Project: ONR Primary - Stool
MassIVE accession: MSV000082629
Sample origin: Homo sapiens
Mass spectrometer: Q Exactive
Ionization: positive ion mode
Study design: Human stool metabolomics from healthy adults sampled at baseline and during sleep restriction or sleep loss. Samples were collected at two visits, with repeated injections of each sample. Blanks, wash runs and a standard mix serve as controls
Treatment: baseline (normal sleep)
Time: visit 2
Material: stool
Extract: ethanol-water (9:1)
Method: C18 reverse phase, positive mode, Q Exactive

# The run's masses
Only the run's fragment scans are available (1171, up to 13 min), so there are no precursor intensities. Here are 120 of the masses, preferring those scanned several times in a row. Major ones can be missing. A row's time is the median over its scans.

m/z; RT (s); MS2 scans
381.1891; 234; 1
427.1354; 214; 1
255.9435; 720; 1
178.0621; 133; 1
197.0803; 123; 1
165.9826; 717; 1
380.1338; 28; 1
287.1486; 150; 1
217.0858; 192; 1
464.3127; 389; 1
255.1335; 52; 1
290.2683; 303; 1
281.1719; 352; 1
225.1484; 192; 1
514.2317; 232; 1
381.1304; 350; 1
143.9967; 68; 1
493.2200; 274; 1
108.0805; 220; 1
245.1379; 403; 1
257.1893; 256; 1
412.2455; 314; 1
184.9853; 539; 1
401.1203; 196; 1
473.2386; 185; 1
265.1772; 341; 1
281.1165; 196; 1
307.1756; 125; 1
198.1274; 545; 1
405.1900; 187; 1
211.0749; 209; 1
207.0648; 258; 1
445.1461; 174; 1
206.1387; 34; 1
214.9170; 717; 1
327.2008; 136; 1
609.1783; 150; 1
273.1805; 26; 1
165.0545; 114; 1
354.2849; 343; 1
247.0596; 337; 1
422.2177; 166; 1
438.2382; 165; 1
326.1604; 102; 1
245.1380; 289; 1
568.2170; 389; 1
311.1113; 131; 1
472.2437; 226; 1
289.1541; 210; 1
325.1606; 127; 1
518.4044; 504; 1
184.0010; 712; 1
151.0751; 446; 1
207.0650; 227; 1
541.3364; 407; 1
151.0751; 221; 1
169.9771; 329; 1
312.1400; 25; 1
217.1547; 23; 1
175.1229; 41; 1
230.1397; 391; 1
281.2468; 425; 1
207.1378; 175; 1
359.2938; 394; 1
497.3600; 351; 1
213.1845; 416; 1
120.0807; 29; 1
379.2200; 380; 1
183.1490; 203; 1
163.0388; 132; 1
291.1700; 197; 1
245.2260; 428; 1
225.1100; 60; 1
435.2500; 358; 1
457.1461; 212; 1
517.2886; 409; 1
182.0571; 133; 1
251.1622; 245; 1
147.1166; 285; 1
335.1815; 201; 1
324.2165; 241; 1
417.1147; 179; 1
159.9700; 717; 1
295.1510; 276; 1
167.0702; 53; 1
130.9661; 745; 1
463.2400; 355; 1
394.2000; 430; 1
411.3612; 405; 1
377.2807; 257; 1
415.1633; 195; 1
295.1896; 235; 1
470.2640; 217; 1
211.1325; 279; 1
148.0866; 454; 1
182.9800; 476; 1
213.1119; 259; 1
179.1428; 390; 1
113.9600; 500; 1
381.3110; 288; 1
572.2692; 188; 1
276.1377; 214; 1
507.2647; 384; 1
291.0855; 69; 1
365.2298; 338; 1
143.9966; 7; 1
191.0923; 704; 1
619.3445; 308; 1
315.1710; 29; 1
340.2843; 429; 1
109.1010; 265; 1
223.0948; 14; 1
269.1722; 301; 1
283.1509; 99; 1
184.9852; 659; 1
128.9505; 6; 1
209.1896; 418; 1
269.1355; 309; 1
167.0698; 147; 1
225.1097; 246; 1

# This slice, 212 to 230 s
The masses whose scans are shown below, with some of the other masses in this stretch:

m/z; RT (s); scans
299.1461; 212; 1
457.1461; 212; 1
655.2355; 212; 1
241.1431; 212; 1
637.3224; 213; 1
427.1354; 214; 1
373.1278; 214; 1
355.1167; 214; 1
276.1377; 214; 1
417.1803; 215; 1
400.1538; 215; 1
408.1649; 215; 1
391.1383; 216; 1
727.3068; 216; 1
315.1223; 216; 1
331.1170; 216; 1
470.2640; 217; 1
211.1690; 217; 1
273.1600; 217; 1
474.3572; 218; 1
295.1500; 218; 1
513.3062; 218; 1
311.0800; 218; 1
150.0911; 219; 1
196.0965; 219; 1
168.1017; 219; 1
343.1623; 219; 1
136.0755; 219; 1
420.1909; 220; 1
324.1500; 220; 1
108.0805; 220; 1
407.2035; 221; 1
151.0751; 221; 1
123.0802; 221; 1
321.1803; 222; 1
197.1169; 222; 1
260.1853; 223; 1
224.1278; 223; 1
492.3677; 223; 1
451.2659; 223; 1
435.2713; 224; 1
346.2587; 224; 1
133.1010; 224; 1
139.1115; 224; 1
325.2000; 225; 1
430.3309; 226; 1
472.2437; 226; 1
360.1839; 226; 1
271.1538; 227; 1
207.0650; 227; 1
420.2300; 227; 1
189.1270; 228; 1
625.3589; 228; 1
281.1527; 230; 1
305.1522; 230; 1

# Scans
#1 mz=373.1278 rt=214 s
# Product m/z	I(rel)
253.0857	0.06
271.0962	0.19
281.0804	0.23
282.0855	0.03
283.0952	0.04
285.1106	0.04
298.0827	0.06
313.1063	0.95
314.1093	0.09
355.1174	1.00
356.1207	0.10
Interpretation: C20H21O7+; most likely C20H20O7 as [M+H]+. No structure assigned.
Assigned peaks: 355.1174 = C20H19O6+ loss of H2O | 313.1063 = C18H17O5+ loss of C2H4O2 | 281.0804 = C17H13O4+ loss of C3H8O3 | 271.0962 = C16H15O4+ loss of C4H6O3 | 253.0857 = C16H13O3+ loss of C4H8O4

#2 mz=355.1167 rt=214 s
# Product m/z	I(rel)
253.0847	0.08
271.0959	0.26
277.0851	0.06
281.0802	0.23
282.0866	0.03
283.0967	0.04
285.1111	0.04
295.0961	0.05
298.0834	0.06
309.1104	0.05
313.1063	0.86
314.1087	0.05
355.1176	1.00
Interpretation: Appears at about the same time as scan 1, and together they fit one molecule, C20H20O7, as [M+H]+ there and [M+H-H2O]+ here. That would make the ion C20H19O6+.
Chance of each structure for C20H18O6 [M+H]+: 0.11 Triacetyl resveratrol, CC(=O)Oc1ccc(C=Cc2cc(OC(C)=O)cc(OC(C)=O)c2)cc1 | 0.07 COc1cc(C=CC=O)cc(-c2cc(C=CC=O)cc(OC)c2O)c1O | 0.04 COc1cc(-c2oc3c(OC)cc(C=CCO)cc3c2C=O)ccc1O | 0.78 other
Assigned peaks: 355.1176 = C20H19O6+ precursor | 313.1063 = C18H17O5+ loss of C2H2O | 295.0961 = C18H15O4+ loss of C2H4O2 | 285.1111 = C17H17O4+ loss of C3H2O2 | 283.0967 = C17H15O4+ loss of C3H4O2 | 281.0802 = C17H13O4+ loss of C3H6O2 | 277.0851 = C18H13O3+ loss of C2H6O3 | 271.0959 = C16H15O4+ loss of C4H4O2

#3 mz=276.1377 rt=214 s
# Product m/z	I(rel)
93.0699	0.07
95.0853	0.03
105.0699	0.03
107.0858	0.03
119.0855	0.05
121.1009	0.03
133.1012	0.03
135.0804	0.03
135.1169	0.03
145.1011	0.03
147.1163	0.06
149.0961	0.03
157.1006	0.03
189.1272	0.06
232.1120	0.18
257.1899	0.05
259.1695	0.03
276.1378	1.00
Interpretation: Ion formula C19H18NO+; adduct and structure open.
Assigned peaks: 276.1378 = C19H18NO+ precursor | 232.1120 = C17H14N+ loss of C2H4O | 157.1006 = C12H13+ loss of C7H5NO | 149.0961 = C10H13O+ loss of C9H5N | 145.1011 = C11H13+ loss of C8H5NO | 135.0804 = C9H11O+ loss of C10H7N | 133.1012 = C10H13+ loss of C9H5NO | 121.1009 = C9H13+ loss of C10H5NO | 119.0855 = C9H11+ loss of C10H7NO | 107.0858 = C8H11+ loss of C11H7NO | 105.0699 = C8H9+ loss of C11H9NO | 95.0853 = C7H11+ loss of C12H7NO | 93.0699 = C7H9+ loss of C12H9NO

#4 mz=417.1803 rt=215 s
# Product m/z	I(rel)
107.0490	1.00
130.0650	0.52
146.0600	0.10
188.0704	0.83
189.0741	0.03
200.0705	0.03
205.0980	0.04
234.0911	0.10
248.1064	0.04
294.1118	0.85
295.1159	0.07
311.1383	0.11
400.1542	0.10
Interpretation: C25H25N2O4+; most likely C25H24N2O4 as [M+H]+. No structure assigned.
Assigned peaks: 400.1542 = C25H22NO4+ loss of NH3 | 311.1383 = C18H19N2O3+ loss of C7H6O | 294.1118 = C18H16NO3+ loss of C7H9NO | 234.0911 = C16H12NO+ loss of C9H13NO3 | 205.0980 = C11H13N2O2+ | 188.0704 = C11H10NO2+ | 146.0600 = C9H8NO+ | 130.0650 = C9H8N+ | 107.0490 = C7H7O+

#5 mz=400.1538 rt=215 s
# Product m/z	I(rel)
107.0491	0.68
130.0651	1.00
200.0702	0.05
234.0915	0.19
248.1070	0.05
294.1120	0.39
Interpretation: Appears at about the same time as scan 4, and together they fit one molecule, C25H24N2O4, as [M+H]+ there and [M+H-NH3]+ here. So this ion is probably C25H22NO4+.
Assigned peaks: 294.1120 = C18H16NO3+ loss of C7H6O | 248.1070 = C17H14NO+ loss of C8H8O3 | 234.0915 = C16H12NO+ loss of C9H10O3 | 200.0702 = C12H10NO2+ | 130.0651 = C9H8N+ | 107.0491 = C7H7O+

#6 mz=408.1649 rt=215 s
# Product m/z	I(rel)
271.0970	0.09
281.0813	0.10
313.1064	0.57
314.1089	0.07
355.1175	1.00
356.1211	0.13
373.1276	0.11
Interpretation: [M+NH4]+ of C20H22O8; best candidate, uncertain: COc1cc(CCC(=O)O)cc(-c2cc(CCC(=O)O)cc(OC)c2O)c1O. Likely class: Phenylpropanoic acids.
Chance of each structure for C20H22O8 [M+NH4]+: 0.64 COc1cc(CCC(=O)O)cc(-c2cc(CCC(=O)O)cc(OC)c2O)c1O | 0.36 other
Assigned peaks: 373.1276 = C20H21O7+ loss of H2O + NH3 | 355.1175 = C20H19O6+ loss of 2 H2O + NH3 | 313.1064 = C18H17O5+ | 281.0813 = C17H13O4+ | 271.0970 = C16H15O4+ loss of C4H11NO4

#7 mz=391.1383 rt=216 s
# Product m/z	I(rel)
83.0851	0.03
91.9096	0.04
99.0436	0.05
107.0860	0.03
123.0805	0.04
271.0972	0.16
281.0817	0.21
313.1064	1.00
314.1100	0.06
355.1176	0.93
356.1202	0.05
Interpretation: Elutes with scan 6, and the two masses fit one molecule, C20H22O8, as [M+NH4]+ there and [M+H]+ here. That would make the ion C20H23O8+.
Assigned peaks: 355.1176 = C20H19O6+ loss of 2 H2O | 313.1064 = C18H17O5+ loss of C2H6O3 | 271.0972 = C16H15O4+ loss of C4H8O4 | 123.0805 = C8H11O+ | 99.0436 = C5H7O2+

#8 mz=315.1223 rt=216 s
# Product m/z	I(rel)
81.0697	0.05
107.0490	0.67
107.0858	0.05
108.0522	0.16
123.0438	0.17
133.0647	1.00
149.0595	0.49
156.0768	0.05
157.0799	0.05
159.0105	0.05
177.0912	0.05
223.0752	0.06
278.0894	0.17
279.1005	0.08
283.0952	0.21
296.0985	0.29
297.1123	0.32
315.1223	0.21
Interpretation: C18H19O5+; most likely C18H18O5 as [M+H]+. No structure assigned.
Chance of each structure for C18H18O5 [M+H]+: 0.13 5-Hydroxyenterolactone, O=C1OCC(Cc2cccc(O)c2)C1Cc1cc(O)cc(O)c1 | 0.12 6-Hydroxyenterolactone, O=C1OCC(Cc2cccc(O)c2)C1Cc1cc(O)ccc1O | 0.09 2'-Hydroxyenterolactone, O=C1OCC(Cc2cccc(O)c2O)C1Cc1cccc(O)c1 | 0.08 7-Hydroxyenterolactone, O=C1OCC(Cc2cccc(O)c2)C1C(O)c1cccc(O)c1 | 0.07 6'-Hydroxyenterolactone, O=C1OCC(Cc2cc(O)ccc2O)C1Cc1cccc(O)c1 | 0.51 other
Assigned peaks: 315.1223 = C18H19O5+ precursor | 297.1123 = C18H17O4+ loss of H2O | 279.1005 = C18H15O3+ loss of 2 H2O | 223.0752 = C15H11O2+ loss of C3H8O3 | 177.0912 = C11H13O2+ loss of C7H6O3 | 149.0595 = C9H9O2+ loss of C9H10O3 | 133.0647 = C9H9O+ loss of C9H10O4 | 123.0438 = C7H7O2+ loss of C11H12O3 | 107.0858 = C8H11+ | 107.0490 = C7H7O+ | 81.0697 = C6H9+

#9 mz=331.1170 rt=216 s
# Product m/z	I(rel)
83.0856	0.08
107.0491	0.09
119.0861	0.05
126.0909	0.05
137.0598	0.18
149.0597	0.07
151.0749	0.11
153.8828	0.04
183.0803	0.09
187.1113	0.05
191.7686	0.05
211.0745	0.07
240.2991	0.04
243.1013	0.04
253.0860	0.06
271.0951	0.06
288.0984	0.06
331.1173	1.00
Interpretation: C18H19O6+; most likely C18H18O6 as [M+H]+. No structure assigned.
Chance of each structure for C18H18O6 [M+H]+: 0.09 Ficusal, COc1cc(C2Oc3c(OC)cc(C=O)cc3C2CO)ccc1O | 0.05 COc1cc(CCc2cc(C=O)c(O)c(OC)c2)cc(C=O)c1O | 0.03 COc1cc(O)cc(C2Oc3c(OC)cc(C=O)cc3C2CO)c1 | 0.83 other
Assigned peaks: 331.1173 = C18H19O6+ precursor | 288.0984 = C16H16O5+• | 253.0860 = C16H13O3+ loss of C2H6O3 | 243.1013 = C15H15O3+ loss of C3H4O3 | 211.0745 = C14H11O2+ loss of C4H8O4 | 187.1113 = C13H15O+ loss of C5H4O5 | 183.0803 = C13H11O+ loss of C5H8O5 | 151.0749 = C9H11O2+ loss of C9H8O4 | 149.0597 = C9H9O2+ loss of C9H10O4 | 137.0598 = C8H9O2+ loss of C10H10O4 | 119.0861 = C9H11+ | 107.0491 = C7H7O+ | 83.0856 = C6H11+

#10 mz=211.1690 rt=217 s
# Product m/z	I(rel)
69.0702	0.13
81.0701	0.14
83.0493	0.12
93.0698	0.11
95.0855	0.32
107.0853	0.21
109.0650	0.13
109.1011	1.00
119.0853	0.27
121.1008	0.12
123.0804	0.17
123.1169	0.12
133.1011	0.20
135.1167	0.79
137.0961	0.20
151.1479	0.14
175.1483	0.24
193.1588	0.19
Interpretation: C13H23O2+; most likely C13H22O2 as [M+H]+. No structure assigned.
Assigned peaks: 193.1588 = C13H21O+ loss of H2O | 175.1483 = C13H19+ loss of 2 H2O | 151.1479 = C11H19+ loss of C2H4O2 | 137.0961 = C9H13O+ loss of C4H10O | 135.1167 = C10H15+ loss of C3H8O2 | 133.1011 = C10H13+ | 123.1169 = C9H15+ loss of C4H8O2 | 123.0804 = C8H11O+ loss of C5H12O | 121.1008 = C9H13+ loss of C4H10O2 | 109.1011 = C8H13+ loss of C5H10O2 | 109.0650 = C7H9O+ loss of C6H14O | 107.0853 = C8H11+ loss of C5H12O2 | 95.0855 = C7H11+ loss of C6H12O2 | 93.0698 = C7H9+ loss of C6H14O2 | 83.0493 = C5H7O+ loss of C8H16O | 81.0701 = C6H9+ loss of C7H14O2 | 69.0702 = C5H9+ loss of C8H14O2

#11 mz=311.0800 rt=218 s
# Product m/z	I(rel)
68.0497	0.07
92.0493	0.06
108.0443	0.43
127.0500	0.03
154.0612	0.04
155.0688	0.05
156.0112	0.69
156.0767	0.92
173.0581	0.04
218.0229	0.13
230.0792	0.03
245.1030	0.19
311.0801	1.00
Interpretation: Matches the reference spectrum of Sulfadimethoxine. Formula C12H14N4O4S, ion [M+H]+, structure COc1cc(NS(=O)(=O)c2ccc(N)cc2)nc(OC)n1. (Benzene and substituted derivatives).
Assigned peaks: 311.0801 = C12H15N4O4S+ precursor | 245.1030 = C12H13N4O2+ loss of H2O2S | 218.0229 = C6H8N3O4S+ from *S(=O)(=O)Nc1cc(OC)nc(OC)n1 | 156.0767 = C6H10N3O2+ from *Nc1cc(OC)nc(OC)n1 | 156.0112 = C6H6NO2S+ from *S(=O)(=O)c1ccc(N)cc1 | 154.0612 = C6H8N3O2+ from *Nc1cc(OC)nc(OC)n1 | 127.0500 = C5H7N2O2+ loss of C7H8N2O2S | 108.0443 = C6H6NO+ | 92.0493 = C6H6N+ from *c1ccc(N)cc1

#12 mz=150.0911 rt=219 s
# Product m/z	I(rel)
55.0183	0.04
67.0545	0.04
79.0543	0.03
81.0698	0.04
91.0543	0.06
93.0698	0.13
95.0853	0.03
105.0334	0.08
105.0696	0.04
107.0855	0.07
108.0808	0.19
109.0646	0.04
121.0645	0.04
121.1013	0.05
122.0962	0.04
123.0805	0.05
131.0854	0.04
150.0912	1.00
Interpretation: Ion formula C9H12NO+; adduct and structure open. Possibly formed in the source.
Assigned peaks: 150.0912 = C9H12NO+ precursor | 123.0805 = C8H11O+ loss of HCN | 122.0962 = C8H12N+ loss of CO | 121.0645 = C8H9O+ loss of CH3N | 109.0646 = C7H9O+ loss of C2H3N | 108.0808 = C7H10N+ loss of C2H2O | 107.0855 = C8H11+ loss of HNCO | 105.0696 = C8H9+ loss of CH3NO | 105.0334 = C7H5O+ loss of C2H7N | 95.0853 = C7H11+ loss of C2HNO | 93.0698 = C7H9+ loss of C2H3NO | 91.0543 = C7H7+ loss of C2H5NO | 81.0698 = C6H9+ loss of C3H3NO | 79.0543 = C6H7+ loss of C3H5NO | 67.0545 = C5H7+ loss of C4H5NO | 55.0183 = C3H3O+ loss of C6H9N

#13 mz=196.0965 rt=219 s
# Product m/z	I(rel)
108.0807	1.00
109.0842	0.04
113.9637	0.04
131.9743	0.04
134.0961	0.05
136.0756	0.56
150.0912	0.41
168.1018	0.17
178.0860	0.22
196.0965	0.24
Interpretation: Ion formula C10H14NO3+; adduct and structure open.
Assigned peaks: 196.0965 = C10H14NO3+ precursor | 178.0860 = C10H12NO2+ loss of H2O | 168.1018 = C9H14NO2+ loss of CO | 150.0912 = C9H12NO+ loss of CH2O2 | 136.0756 = C8H10NO+ loss of C2H4O2 | 134.0961 = C9H12N+ loss of CH2O3 | 108.0807 = C7H10N+ loss of C3H4O3

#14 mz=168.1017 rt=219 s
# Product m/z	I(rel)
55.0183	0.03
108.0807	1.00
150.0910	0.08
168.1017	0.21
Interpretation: Ion formula C9H14NO2+; adduct and structure open. Possibly formed in the source.
Assigned peaks: 168.1017 = C9H14NO2+ precursor | 150.0910 = C9H12NO+ loss of H2O | 108.0807 = C7H10N+ loss of C2H4O2

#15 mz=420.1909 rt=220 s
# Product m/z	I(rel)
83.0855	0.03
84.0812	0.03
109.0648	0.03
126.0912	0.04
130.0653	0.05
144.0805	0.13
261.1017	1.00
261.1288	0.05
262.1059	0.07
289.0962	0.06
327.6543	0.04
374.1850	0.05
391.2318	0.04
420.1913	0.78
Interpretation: Best ion formula, uncertain: C24H26N3O4+.
Assigned peaks: 420.1913 = C24H26N3O4+ precursor | 374.1850 = C23H24N3O2+ loss of CH2O2 | 289.0962 = C18H13N2O2+ loss of C6H13NO2 | 261.1017 = C17H13N2O+ loss of C7H13NO3 | 144.0805 = C10H10N+ | 130.0653 = C9H8N+

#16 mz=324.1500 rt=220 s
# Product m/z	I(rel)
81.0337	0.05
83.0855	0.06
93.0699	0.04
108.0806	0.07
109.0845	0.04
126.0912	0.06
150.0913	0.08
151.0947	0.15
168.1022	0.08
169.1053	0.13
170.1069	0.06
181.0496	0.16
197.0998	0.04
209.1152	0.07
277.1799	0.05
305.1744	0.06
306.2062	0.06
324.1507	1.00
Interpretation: By mass alone: 108.0806 C7H10N+, 93.0699 C7H9+, 83.0855 C6H11+, 81.0337 C5H5O+.

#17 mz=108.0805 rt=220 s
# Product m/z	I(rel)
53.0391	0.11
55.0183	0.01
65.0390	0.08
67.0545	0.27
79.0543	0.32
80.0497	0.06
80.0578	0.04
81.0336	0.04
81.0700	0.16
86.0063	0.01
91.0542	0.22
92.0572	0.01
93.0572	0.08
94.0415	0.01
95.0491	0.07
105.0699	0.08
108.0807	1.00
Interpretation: Ion formula C7H10N+; adduct and structure open.
Assigned peaks: 108.0807 = C7H10N+ precursor | 93.0572 = C6H7N+• | 91.0542 = C7H7+ loss of NH3 | 81.0700 = C6H9+ loss of HCN | 80.0497 = C5H6N+ loss of C2H4 | 79.0543 = C6H7+ loss of CH3N | 67.0545 = C5H7+ loss of C2H3N | 65.0390 = C5H5+ loss of C2H5N | 53.0391 = C4H5+ loss of C3H5N

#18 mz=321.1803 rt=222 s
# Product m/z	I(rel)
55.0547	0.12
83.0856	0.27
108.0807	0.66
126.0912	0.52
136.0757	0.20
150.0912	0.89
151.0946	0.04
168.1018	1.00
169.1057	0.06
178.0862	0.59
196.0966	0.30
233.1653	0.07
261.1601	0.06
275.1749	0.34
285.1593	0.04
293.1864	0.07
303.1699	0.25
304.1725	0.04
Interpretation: C17H25N2O4+; most likely C17H24N2O4 as [M+H]+. No structure assigned.
Assigned peaks: 303.1699 = C17H23N2O3+ loss of H2O | 293.1864 = C16H25N2O3+ loss of CO | 285.1593 = C17H21N2O2+ loss of 2 H2O | 275.1749 = C16H23N2O2+ loss of CH2O2 | 261.1601 = C15H21N2O2+ loss of C2H4O2 | 233.1653 = C14H21N2O+ loss of C3H4O3 | 196.0966 = C10H14NO3+ loss of C7H11NO | 178.0862 = C10H12NO2+ loss of C7H13NO2 | 168.1018 = C9H14NO2+ loss of C8H11NO2 | 150.0912 = C9H12NO+ loss of C8H13NO3 | 136.0757 = C8H10NO+ loss of C9H15NO3 | 126.0912 = C7H12NO+ loss of C10H13NO3 | 108.0807 = C7H10N+ | 83.0856 = C6H11+ | 55.0547 = C4H7+

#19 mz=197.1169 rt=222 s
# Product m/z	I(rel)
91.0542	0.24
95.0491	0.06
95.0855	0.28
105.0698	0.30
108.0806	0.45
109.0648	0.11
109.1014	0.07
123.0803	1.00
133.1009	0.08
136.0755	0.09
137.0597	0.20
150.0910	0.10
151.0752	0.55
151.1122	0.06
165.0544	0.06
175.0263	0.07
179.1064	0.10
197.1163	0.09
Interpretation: Ion formula C11H17O3+; adduct and structure open.
Assigned peaks: 197.1163 = C11H17O3+ precursor | 179.1064 = C11H15O2+ loss of H2O | 151.1122 = C10H15O+ loss of CH2O2 | 151.0752 = C9H11O2+ loss of C2H6O | 137.0597 = C8H9O2+ loss of C3H8O | 133.1009 = C10H13+ loss of CH2O2 + H2O | 123.0803 = C8H11O+ loss of C3H6O2 | 109.1014 = C8H13+ loss of C3H4O3 | 109.0648 = C7H9O+ loss of C4H8O2 | 105.0698 = C8H9+ loss of C3H8O3 | 95.0855 = C7H11+ loss of C4H6O3 | 95.0491 = C6H7O+ loss of C5H10O2 | 91.0542 = C7H7+ loss of C4H10O3

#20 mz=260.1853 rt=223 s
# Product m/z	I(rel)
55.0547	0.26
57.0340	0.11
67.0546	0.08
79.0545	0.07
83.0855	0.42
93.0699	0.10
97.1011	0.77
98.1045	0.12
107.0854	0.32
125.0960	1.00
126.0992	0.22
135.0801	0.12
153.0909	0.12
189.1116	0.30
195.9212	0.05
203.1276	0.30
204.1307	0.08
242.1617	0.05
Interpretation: Ion formula C13H26NO4+; adduct and structure open.
Chance of each structure for C13H22O4 [M+NH4]+: 0.06 1,6-dioxacyclopentadecane-7,15-dione, O=C1CCCCCCCC(=O)OCCCCO1 | 0.04 CC=CCOC(=O)CCCCCCCC(=O)O (in silico) | 0.90 other
Assigned peaks: 203.1276 = C10H19O4+ loss of C3H7N | 189.1116 = C9H17O4+ loss of C4H9N | 135.0801 = C9H11O+ | 125.0960 = C8H13O+ loss of C5H13NO3 | 107.0854 = C8H11+ | 97.1011 = C7H13+ loss of C6H13NO4 | 93.0699 = C7H9+ | 83.0855 = C6H11+ loss of C7H15NO4 | 79.0545 = C6H7+ | 67.0546 = C5H7+ loss of C8H19NO4 | 57.0340 = C3H5O+ | 55.0547 = C4H7+

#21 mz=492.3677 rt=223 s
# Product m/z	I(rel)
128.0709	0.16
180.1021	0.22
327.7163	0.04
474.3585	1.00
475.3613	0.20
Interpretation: C29H50NO5+; most likely C29H49NO5 as [M+H]+. No structure assigned. Likely class: Steroids and steroid derivatives.
Assigned peaks: 474.3585 = C29H48NO4+ loss of H2O | 180.1021 = C10H14NO2+ | 128.0709 = C6H10NO2+

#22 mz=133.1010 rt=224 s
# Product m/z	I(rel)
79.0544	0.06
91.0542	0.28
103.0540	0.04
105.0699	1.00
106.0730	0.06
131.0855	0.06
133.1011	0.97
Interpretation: Ion formula C10H13+; adduct and structure open.
Assigned peaks: 133.1011 = C10H13+ precursor | 105.0699 = C8H9+ loss of C2H4 | 103.0540 = C8H7+ loss of C2H6 | 91.0542 = C7H7+ loss of C3H6 | 79.0544 = C6H7+ loss of C4H6

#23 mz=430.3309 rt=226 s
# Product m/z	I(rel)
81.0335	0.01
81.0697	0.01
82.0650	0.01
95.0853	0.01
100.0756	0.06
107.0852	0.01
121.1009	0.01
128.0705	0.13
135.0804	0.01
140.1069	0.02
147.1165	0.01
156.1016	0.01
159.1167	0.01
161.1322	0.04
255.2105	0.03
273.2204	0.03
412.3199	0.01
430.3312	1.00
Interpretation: Ion formula C27H44NO3+; adduct and structure open. Likely class: Steroids and steroid derivatives.
Assigned peaks: 430.3312 = C27H44NO3+ precursor | 412.3199 = C27H42NO2+ loss of H2O | 273.2204 = C19H29O+ loss of C8H15NO2 | 255.2105 = C19H27+ loss of C8H17NO3 | 161.1322 = C12H17+ | 159.1167 = C12H15+ | 156.1016 = C8H14NO2+ | 147.1165 = C11H15+ | 140.1069 = C8H14NO+ | 135.0804 = C9H11O+ | 128.0705 = C6H10NO2+ | 121.1009 = C9H13+ | 107.0852 = C8H11+ | 100.0756 = C5H10NO+ | 95.0853 = C7H11+ | 82.0650 = C5H8N+ | 81.0697 = C6H9+ | 81.0335 = C5H5O+

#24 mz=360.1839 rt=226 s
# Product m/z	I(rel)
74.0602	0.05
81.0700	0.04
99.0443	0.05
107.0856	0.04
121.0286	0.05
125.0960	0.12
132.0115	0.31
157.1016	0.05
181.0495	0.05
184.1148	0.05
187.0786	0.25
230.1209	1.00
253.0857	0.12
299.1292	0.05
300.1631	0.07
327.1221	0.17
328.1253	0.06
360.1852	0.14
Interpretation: By mass alone: 157.1016 C12H13+, 125.0960 C8H13O+, 99.0443 C5H7O2+. Candidate ion formulas, none certain: C17H30NO5S+, score 0.28.

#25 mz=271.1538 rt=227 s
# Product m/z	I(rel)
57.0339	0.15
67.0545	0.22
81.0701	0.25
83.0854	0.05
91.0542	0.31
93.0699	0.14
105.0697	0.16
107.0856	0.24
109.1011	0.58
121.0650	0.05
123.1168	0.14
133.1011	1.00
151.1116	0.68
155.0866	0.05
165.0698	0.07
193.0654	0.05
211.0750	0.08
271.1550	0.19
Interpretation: Ion formula C14H23O5+; adduct and structure open.
Assigned peaks: 271.1550 = C14H23O5+ precursor | 151.1116 = C10H15O+ loss of C4H8O4 | 133.1011 = C10H13+ loss of C4H10O5 | 123.1168 = C9H15+ loss of C5H8O5 | 121.0650 = C8H9O+ loss of C6H14O4 | 109.1011 = C8H13+ loss of C6H10O5 | 107.0856 = C8H11+ loss of C6H12O5 | 105.0697 = C8H9+ loss of C6H14O5 | 93.0699 = C7H9+ loss of C7H14O5 | 91.0542 = C7H7+ loss of C7H16O5 | 83.0854 = C6H11+ loss of C8H12O5 | 81.0701 = C6H9+ loss of C8H14O5 | 67.0545 = C5H7+ | 57.0339 = C3H5O+

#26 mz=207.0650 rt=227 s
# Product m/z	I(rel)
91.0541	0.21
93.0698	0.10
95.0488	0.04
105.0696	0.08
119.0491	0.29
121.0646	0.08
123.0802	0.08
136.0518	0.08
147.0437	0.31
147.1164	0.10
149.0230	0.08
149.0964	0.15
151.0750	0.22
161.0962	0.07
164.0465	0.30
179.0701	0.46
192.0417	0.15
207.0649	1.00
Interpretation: Ion formula C11H11O4+; adduct and structure open.
Assigned peaks: 207.0649 = C11H11O4+ precursor | 192.0417 = C10H8O4+• | 179.0701 = C10H11O3+ loss of CO | 164.0465 = C9H8O3+• | 151.0750 = C9H11O2+ loss of C2O2 | 149.0230 = C8H5O3+ loss of C3H6O | 147.0437 = C9H7O2+ loss of C2H4O2 | 136.0518 = C8H8O2+• | 123.0802 = C8H11O+ loss of C3O3 | 121.0646 = C8H9O+ loss of C3H2O3 | 119.0491 = C8H7O+ loss of C3H4O3 | 105.0696 = C8H9+ loss of C3H2O4 | 95.0488 = C6H7O+ loss of C5H4O3 | 93.0698 = C7H9+ loss of C4H2O4 | 91.0541 = C7H7+ loss of C4H4O4

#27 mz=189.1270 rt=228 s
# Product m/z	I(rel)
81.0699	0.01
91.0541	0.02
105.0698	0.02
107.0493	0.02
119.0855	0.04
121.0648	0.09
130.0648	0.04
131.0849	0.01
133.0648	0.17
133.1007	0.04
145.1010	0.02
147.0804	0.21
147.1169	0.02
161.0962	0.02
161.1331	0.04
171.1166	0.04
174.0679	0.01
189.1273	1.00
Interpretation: Ion formula C13H17O+; adduct and structure open.
Assigned peaks: 189.1273 = C13H17O+ precursor | 171.1166 = C13H15+ loss of H2O | 161.1331 = C12H17+ loss of CO | 161.0962 = C11H13O+ loss of C2H4 | 147.1169 = C11H15+ loss of C2H2O | 147.0804 = C10H11O+ loss of C3H6 | 145.1010 = C11H13+ loss of C2H4O | 133.1007 = C10H13+ loss of C3H4O | 133.0648 = C9H9O+ loss of C4H8 | 131.0849 = C10H11+ loss of C3H6O | 121.0648 = C8H9O+ loss of C5H8 | 119.0855 = C9H11+ loss of C4H6O | 107.0493 = C7H7O+ loss of C6H10 | 105.0698 = C8H9+ loss of C5H8O | 91.0541 = C7H7+ loss of C6H10O | 81.0699 = C6H9+ loss of C7H8O

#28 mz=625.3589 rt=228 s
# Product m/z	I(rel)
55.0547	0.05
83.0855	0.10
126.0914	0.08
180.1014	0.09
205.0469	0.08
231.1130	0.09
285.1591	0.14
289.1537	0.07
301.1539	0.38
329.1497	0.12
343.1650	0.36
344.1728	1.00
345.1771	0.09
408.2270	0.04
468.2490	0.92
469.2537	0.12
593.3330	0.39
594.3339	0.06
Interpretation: C34H49N4O7+; most likely C34H48N4O7 as [M+H]+. No structure assigned. Likely class: Tetrapyrroles and derivatives.
Assigned peaks: 593.3330 = C33H45N4O6+ loss of CH4O | 468.2490 = C26H34N3O5+ loss of C8H15NO2 | 408.2270 = C24H30N3O3+ | 344.1728 = C19H24N2O4+• | 343.1650 = C19H23N2O4+ | 329.1497 = C18H21N2O4+ | 301.1539 = C17H21N2O3+ | 289.1537 = C16H21N2O3+ | 285.1591 = C17H21N2O2+ | 231.1130 = C13H15N2O2+ | 180.1014 = C10H14NO2+ | 126.0914 = C7H12NO+ | 83.0855 = C6H11+ | 55.0547 = C4H7+

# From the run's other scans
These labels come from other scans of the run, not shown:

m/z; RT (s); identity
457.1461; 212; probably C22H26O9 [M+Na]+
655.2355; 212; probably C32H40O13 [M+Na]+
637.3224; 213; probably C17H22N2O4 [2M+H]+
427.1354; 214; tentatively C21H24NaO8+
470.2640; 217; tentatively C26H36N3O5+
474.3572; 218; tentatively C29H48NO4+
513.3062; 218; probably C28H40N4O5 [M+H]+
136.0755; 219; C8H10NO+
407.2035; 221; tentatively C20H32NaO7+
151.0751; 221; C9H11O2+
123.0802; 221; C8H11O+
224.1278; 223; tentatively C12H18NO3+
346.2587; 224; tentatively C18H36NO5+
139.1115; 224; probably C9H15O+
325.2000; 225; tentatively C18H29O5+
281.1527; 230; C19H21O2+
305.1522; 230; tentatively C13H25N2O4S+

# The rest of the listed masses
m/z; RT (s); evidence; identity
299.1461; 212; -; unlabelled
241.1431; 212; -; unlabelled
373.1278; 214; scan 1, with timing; probably [M+H-H2O]+ of the molecule that gives 408.1649 (C20H22O8)
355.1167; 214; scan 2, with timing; probably [M+H-2H2O]+ of the molecule that gives 408.1649 (C20H22O8)
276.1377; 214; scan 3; C19H18NO+
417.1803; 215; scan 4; probably C25H24N2O4 [M+H]+
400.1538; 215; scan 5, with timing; probably [M+H-NH3]+ of the molecule that gives 417.1803 (C25H24N2O4)
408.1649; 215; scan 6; tentatively COc1cc(CCC(=O)O)cc(-c2cc(CCC(=O)O)cc(OC)c2O)c1O, C20H22O8 [M+NH4]+
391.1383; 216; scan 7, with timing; probably [M+H]+ of the molecule that gives 408.1649 (C20H22O8)
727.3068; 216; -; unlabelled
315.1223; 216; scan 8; probably C18H18O5 [M+H]+
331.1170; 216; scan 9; probably C18H18O6 [M+H]+
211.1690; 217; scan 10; probably C13H22O2 [M+H]+
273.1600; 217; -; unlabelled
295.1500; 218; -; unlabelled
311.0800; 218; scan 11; putatively Sulfadimethoxine, C12H14N4O4S [M+H]+, often an added standard
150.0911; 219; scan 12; C9H12NO+
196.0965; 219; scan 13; C10H14NO3+
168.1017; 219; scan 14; C9H14NO2+
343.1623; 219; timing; probably [M+Na]+ of the molecule that gives 321.1803 (C17H24N2O4)
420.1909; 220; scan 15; tentatively C24H26N3O4+
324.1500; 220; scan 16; unlabelled
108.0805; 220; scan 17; C7H10N+
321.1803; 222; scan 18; probably C17H24N2O4 [M+H]+
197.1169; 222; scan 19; C11H17O3+
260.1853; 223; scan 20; C13H26NO4+
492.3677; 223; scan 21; probably C29H49NO5 [M+H]+
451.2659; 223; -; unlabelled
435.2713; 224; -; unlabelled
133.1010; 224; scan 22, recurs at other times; C10H13+ (perhaps background, or a peak's tail)
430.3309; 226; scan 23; C27H44NO3+
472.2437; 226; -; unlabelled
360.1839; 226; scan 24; unlabelled
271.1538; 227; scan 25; C14H23O5+
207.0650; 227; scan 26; C11H11O4+
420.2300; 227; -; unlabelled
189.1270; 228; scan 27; C13H17O+
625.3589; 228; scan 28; probably C34H48N4O7 [M+H]+

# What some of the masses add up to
- At 215 s, 2 masses probably come from one molecule, C25H24N2O4: 417.1803 [M+H]+ and 400.1538 [M+H-NH3]+.
- At 215 s, 4 masses probably come from one molecule, tentatively COc1cc(CCC(=O)O)cc(-c2cc(CCC(=O)O)cc(OC)c2O)c1O (C20H22O8): 408.1649 [M+NH4]+, 391.1383 [M+H]+, 373.1278 [M+H-H2O]+ and 355.1167 [M+H-2H2O]+.
- At 222 s, 2 masses probably come from one molecule, C17H24N2O4: 321.1803 [M+H]+ and 343.1623 [M+Na]+.